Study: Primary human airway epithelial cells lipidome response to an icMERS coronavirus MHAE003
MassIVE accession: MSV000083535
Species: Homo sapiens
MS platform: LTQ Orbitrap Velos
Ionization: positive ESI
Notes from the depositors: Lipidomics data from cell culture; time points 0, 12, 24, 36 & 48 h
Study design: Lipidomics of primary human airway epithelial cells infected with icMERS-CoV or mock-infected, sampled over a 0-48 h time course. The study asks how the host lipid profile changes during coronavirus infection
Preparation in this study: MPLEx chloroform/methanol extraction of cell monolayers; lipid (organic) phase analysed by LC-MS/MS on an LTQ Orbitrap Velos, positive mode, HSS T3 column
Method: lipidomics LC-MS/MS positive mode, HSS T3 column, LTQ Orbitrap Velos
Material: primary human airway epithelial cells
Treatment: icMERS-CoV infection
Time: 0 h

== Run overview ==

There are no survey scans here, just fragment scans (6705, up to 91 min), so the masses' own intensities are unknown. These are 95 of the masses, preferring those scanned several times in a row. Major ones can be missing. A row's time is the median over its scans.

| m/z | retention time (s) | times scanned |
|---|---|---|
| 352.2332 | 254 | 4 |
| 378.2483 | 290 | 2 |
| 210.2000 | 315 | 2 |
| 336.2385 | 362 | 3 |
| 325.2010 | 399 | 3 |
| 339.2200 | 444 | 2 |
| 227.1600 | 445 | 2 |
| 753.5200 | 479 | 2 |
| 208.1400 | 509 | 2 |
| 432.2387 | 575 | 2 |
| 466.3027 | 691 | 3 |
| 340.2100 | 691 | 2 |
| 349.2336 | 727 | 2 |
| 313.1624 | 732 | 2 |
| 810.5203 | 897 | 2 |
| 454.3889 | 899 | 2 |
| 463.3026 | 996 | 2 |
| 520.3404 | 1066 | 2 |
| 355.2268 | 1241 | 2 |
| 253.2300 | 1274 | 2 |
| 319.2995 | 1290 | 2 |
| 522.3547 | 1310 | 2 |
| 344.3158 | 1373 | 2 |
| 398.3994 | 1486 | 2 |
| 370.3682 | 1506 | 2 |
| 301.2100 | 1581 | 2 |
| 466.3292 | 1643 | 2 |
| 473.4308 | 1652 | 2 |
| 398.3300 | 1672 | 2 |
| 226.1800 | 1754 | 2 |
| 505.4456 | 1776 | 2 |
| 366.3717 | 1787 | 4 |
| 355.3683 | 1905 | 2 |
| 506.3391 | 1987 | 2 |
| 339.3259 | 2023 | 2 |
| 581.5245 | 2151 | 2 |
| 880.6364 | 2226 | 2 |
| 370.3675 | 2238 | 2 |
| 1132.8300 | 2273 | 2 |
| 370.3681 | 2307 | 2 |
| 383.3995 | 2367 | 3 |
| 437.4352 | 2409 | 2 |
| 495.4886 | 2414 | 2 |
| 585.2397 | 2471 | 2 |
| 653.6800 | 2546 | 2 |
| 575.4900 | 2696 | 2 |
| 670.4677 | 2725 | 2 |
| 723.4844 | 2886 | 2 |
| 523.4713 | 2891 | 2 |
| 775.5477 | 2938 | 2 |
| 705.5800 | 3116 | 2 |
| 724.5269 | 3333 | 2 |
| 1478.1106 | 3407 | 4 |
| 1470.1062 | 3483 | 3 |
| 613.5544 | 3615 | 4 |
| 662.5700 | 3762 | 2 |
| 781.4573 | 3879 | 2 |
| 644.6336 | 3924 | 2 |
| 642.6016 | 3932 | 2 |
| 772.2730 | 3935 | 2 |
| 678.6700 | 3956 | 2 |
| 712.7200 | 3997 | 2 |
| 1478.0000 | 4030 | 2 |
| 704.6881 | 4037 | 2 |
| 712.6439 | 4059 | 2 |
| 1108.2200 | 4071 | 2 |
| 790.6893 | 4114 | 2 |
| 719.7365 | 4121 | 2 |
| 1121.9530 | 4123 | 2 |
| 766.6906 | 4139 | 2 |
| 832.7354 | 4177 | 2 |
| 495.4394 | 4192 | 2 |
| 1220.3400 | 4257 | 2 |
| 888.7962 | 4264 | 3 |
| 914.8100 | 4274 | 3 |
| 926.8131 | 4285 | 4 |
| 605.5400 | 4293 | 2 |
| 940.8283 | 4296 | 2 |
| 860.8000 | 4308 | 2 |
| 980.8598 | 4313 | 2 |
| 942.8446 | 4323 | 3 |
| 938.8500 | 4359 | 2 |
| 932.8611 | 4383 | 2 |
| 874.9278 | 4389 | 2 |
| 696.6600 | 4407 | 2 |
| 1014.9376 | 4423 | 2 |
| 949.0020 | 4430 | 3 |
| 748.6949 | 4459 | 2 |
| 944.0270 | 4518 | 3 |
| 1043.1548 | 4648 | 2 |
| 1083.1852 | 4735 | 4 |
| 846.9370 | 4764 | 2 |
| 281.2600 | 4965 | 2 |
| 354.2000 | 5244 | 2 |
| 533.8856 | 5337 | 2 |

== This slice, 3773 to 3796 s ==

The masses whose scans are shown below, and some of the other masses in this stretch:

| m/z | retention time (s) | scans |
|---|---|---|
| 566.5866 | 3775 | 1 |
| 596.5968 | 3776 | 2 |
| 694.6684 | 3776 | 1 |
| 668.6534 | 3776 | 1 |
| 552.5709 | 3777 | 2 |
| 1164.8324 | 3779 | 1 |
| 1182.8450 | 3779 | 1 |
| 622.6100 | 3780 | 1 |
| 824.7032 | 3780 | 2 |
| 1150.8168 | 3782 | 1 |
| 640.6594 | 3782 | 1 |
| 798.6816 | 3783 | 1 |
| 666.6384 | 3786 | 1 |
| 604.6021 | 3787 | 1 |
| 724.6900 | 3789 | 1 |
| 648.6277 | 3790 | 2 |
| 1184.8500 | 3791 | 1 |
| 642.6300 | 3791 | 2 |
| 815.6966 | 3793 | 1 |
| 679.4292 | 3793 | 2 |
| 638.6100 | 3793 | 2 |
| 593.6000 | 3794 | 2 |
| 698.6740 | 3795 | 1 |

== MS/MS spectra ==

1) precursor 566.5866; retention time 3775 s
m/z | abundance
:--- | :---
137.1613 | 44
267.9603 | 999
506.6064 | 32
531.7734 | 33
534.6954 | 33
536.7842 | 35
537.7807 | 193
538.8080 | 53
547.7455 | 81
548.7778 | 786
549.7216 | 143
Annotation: Best ion formula, uncertain: C37H76NO2+. This scan alone may not settle the call.

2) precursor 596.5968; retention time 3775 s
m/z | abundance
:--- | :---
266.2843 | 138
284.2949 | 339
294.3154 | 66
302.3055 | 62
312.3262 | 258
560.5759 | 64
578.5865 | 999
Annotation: [M+H]+ of Cer 38:0;O2, C38H77NO3; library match, given at the level the spectrum supports. Only the total of carbons and double bonds is known.
Peak formulas, by exact mass: 578.5865 C38H76NO2+; 560.5759 C38H74NO+; 312.3262 C20H42NO+; 302.3055 C18H40NO2+; 294.3154 C20H40N+; 284.2949 C18H38NO+; 266.2843 C18H36N+

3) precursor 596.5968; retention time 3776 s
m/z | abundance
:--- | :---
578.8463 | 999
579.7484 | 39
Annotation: Best ion formula, uncertain: C38H78NO3+. Much of the strong signal is not assigned to this ion.

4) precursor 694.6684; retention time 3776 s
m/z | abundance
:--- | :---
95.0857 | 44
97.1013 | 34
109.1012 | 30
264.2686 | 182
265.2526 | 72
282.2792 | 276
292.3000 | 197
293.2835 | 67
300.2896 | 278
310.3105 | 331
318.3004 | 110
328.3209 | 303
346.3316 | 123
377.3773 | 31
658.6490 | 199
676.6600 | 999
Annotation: Likely formula C44H87NO4 ([M+H]+, ion C44H88NO4+). Likely class: Sphingolipids.
Peak formulas, by exact mass: 676.6600 C44H86NO3+; 658.6490 C44H84NO2+; 346.3316 C20H44NO3+; 328.3209 C20H42NO2+; 318.3004 C18H40NO3+; 310.3105 C20H40NO+; 300.2896 C18H38NO2+; 293.2835 C20H37O+; 292.3000 C20H38N+; 282.2792 C18H36NO+; 265.2526 C18H33O+; 264.2686 C18H34N+; 95.0857 C7H11+

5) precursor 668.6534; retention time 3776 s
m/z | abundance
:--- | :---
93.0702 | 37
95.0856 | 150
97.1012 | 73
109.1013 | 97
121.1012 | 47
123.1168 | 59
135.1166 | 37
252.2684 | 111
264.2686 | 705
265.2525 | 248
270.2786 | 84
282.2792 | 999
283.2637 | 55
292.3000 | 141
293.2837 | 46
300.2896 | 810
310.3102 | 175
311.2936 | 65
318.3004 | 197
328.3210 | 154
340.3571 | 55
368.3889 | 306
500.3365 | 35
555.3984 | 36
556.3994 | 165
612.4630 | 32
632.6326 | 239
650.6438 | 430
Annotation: Likely formula C42H85NO4 ([M+H]+, ion C42H86NO4+). Likely class: Sphingolipids.
Peak formulas, by exact mass: 650.6438 C42H84NO3+; 632.6326 C42H82NO2+; 368.3889 C24H50NO+; 340.3571 C22H46NO+; 328.3210 C20H42NO2+; 318.3004 C18H40NO3+; 311.2936 C20H39O2+; 310.3102 C20H40NO+; 300.2896 C18H38NO2+; 293.2837 C20H37O+; 292.3000 C20H38N+; 283.2637 C18H35O2+; 282.2792 C18H36NO+; 270.2786 C17H36NO+; 265.2525 C18H33O+; 264.2686 C18H34N+; 252.2684 C17H34N+; 123.1168 C9H15+; 121.1012 C9H13+; 109.1013 C8H13+; 97.1012 C7H13+; 95.0856 C7H11+

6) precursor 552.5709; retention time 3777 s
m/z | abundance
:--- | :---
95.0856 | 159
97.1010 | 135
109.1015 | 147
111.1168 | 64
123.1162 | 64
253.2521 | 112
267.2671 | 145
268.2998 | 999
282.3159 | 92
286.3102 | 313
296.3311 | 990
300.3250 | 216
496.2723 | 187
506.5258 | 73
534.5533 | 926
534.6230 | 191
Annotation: Likely formula C36H73NO2 ([M+H]+, ion C36H74NO2+).
Peak formulas, by exact mass: 506.5258 C34H68NO+; 300.3250 C19H42NO+; 296.3311 C20H42N+; 286.3102 C18H40NO+; 282.3159 C19H40N+; 268.2998 C18H38N+; 267.2671 C18H35O+; 253.2521 C17H33O+; 123.1162 C9H15+; 111.1168 C8H15+; 109.1015 C8H13+; 97.1010 C7H13+; 95.0856 C7H11+
Candidates for C36H73NO2 [M+H]+, with the chance of each: N-(1-hydroxyoctadecan-2-yl)octadecanamide, CCCCCCCCCCCCCCCCCC(=O)NC(CO)CCCCCCCCCCCCCCCC (0.06); N-hydroxy-N-octadecyloctadecanamide, CCCCCCCCCCCCCCCCCCN(O)C(=O)CCCCCCCCCCCCCCCCC (0.05); none of these (0.89)

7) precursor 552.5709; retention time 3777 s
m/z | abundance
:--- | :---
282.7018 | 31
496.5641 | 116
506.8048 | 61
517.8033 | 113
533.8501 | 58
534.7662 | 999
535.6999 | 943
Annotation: Best ion formula, uncertain: C36H74NO2+.

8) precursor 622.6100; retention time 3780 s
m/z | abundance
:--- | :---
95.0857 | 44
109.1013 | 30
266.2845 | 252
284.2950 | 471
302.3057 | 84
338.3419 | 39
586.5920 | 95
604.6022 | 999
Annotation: Likely formula C40H79NO3 ([M+H]+, ion C40H80NO3+). Likely class: Sphingolipids.
Peak formulas, by exact mass: 604.6022 C40H78NO2+; 586.5920 C40H76NO+; 302.3057 C18H40NO2+; 284.2950 C18H38NO+; 266.2845 C18H36N+; 95.0857 C7H11+

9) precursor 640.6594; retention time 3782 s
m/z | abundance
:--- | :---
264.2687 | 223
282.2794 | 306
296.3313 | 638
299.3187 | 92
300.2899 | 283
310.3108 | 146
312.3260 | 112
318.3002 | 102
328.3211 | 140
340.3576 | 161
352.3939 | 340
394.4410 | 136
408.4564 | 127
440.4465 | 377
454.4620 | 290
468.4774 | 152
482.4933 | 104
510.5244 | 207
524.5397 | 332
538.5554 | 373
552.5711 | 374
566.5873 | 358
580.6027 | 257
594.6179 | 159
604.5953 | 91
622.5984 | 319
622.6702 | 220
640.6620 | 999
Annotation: Mass differences fit C2H6O to 594.6179. Candidate ion formulas, none certain: C41H86NO3+ 0.24. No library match.

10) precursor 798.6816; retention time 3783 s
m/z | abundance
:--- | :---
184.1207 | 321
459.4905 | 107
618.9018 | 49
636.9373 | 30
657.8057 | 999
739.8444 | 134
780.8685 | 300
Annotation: Best ion formula, uncertain: C47H92NO8+. Much of the strong signal is not assigned to this ion.

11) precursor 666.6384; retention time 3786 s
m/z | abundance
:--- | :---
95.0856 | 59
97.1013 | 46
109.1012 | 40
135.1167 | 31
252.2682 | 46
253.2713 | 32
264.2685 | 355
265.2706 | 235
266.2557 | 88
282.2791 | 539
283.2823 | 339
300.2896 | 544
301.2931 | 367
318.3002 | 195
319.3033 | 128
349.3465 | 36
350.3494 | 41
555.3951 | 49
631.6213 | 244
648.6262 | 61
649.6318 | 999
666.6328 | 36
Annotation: [M+H]+ of Cer 42:1;O3, C42H83NO4.
Peak formulas, by exact mass: 666.6328 precursor; 648.6262 C42H82NO3+; 318.3002 C18H40NO3+; 300.2896 C18H38NO2+; 282.2791 C18H36NO+; 264.2685 C18H34N+; 252.2682 C17H34N+; 97.1013 C7H13+; 95.0856 C7H11+

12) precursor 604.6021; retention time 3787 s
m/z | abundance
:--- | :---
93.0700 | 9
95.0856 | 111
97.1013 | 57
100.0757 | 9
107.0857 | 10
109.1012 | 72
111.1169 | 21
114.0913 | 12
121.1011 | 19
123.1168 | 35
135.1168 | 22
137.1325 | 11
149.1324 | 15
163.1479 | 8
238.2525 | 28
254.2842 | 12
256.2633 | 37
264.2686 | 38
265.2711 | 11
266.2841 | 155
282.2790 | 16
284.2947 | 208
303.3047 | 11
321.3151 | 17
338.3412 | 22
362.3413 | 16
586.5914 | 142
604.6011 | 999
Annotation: Likely formula C40H79NO3 ([M+H-H2O]+, ion C40H78NO2+). Likely class: Sphingolipids.
Peak formulas, by exact mass: 604.6011 precursor; 586.5914 C40H76NO+; 362.3413 C24H44NO+; 338.3412 C22H44NO+; 321.3151 C22H41O+; 303.3047 C22H39+; 284.2947 C18H38NO+; 282.2790 C18H36NO+; 266.2841 C18H36N+; 264.2686 C18H34N+; 256.2633 C16H34NO+; 254.2842 C17H36N+; 238.2525 C16H32N+; 149.1324 C11H17+; 137.1325 C10H17+; 135.1168 C10H15+; 123.1168 C9H15+; 121.1011 C9H13+; 114.0913 C6H12NO+; 111.1169 C8H15+; 109.1012 C8H13+; 107.0857 C8H11+; 100.0757 C5H10NO+; 97.1013 C7H13+; 95.0856 C7H11+; 93.0700 C7H9+

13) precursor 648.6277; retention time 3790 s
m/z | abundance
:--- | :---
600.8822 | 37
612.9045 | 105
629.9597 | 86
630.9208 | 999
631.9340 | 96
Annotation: Elutes with scan 11, and the two masses fit one molecule, C42H83NO4, as [M+H]+ there and [M+H-H2O]+ here. The ion is then C42H82NO3+.

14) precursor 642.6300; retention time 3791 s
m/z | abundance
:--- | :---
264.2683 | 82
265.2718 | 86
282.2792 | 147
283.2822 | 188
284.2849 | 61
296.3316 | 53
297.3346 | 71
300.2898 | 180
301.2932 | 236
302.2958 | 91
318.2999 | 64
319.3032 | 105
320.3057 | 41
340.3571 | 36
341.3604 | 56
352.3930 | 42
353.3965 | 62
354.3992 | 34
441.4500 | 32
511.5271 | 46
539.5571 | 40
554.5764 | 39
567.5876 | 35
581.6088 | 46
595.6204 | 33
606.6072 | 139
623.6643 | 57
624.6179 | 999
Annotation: Mass differences fit H2O to 624.6179, 2 H2O to 606.6072. Candidate ion formulas, none certain: C42H80N3O+ 0.08. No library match.

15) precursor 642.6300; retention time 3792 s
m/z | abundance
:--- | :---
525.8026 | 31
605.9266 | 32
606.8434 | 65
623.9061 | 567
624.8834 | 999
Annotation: Best ion formula, uncertain: C40H82NO4+. The selected precursor is its M+2 isotope peak.

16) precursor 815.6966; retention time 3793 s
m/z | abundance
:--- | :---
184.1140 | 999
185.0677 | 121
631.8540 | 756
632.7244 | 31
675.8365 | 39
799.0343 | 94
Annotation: Best ion formula, uncertain: C47H96N2O6P+. This scan alone may not settle the call.

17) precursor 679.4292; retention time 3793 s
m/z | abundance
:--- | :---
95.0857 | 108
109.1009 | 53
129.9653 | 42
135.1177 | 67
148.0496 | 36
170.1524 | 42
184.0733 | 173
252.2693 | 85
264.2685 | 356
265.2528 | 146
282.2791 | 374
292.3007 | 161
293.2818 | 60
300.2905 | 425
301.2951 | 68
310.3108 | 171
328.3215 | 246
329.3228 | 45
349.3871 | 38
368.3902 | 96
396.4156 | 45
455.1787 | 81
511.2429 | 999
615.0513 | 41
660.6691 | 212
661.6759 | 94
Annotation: By mass alone: 135.1177 C10H15+, 109.1009 C8H13+, 95.0857 C7H11+. No formula scored well. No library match.

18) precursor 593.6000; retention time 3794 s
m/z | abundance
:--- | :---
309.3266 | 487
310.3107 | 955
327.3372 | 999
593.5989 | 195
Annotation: [M+H]+ of C38H76N2O2; probably CCCCCCCCCCCCCCCCCC(=O)NCCNC(=O)CCCCCCCCCCCCCCCCC or a near isomer. Likely class: Fatty Acyls.
Peak formulas, by exact mass: 593.5989 precursor; 327.3372 C20H43N2O+; 310.3107 C20H40NO+; 309.3266 C20H41N2+

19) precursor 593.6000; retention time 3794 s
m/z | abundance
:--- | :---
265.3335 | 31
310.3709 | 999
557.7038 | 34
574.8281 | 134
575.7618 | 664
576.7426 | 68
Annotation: Composition C38H77N2O2+; not identified further. This scan alone may not settle the call. Much of the strong signal is not assigned to this ion.

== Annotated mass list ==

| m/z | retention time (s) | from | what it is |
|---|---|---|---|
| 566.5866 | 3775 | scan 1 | tentatively C37H76NO2+ |
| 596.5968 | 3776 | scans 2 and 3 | putatively Cer 38:0;O2, C38H77NO3 [M+H]+ |
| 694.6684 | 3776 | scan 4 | probably C44H87NO4 [M+H]+ |
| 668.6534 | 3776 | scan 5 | probably C42H85NO4 [M+H]+ |
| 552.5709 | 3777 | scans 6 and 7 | probably C36H73NO2 [M+H]+ |
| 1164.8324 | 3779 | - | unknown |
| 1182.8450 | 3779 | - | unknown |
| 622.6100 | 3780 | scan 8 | probably C40H79NO3 [M+H]+ |
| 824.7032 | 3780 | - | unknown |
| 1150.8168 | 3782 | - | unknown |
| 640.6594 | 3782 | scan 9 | unknown |
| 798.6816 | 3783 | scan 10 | tentatively C47H92NO8+ (the spectrum may be mixed) |
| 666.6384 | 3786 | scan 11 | Cer 42:1;O3, C42H83NO4 [M+H]+ |
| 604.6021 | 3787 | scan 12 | probably C40H79NO3 [M+H-H2O]+ |
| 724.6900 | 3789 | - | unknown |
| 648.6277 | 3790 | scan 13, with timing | probably [M+H-H2O]+ of the molecule that gives 666.6384 (Cer 42:1;O3) |
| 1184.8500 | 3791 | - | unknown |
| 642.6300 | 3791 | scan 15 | perhaps an isotope peak of C40H82NO4+ |
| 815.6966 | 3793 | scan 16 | tentatively C47H96N2O6P+ |
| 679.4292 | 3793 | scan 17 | unknown |
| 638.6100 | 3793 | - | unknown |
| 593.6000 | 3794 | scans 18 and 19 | likely CCCCCCCCCCCCCCCCCC(=O)NCCNC(=O)CCCCCCCCCCCCCCCCC or an isomer, C38H76N2O2 [M+H]+, usually a lab contaminant |
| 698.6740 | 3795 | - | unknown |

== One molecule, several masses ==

- At 3786 s, 2 masses probably come from one molecule, Cer 42:1;O3 (C42H83NO4): 666.6384 [M+H]+ and 648.6277 [M+H-H2O]+.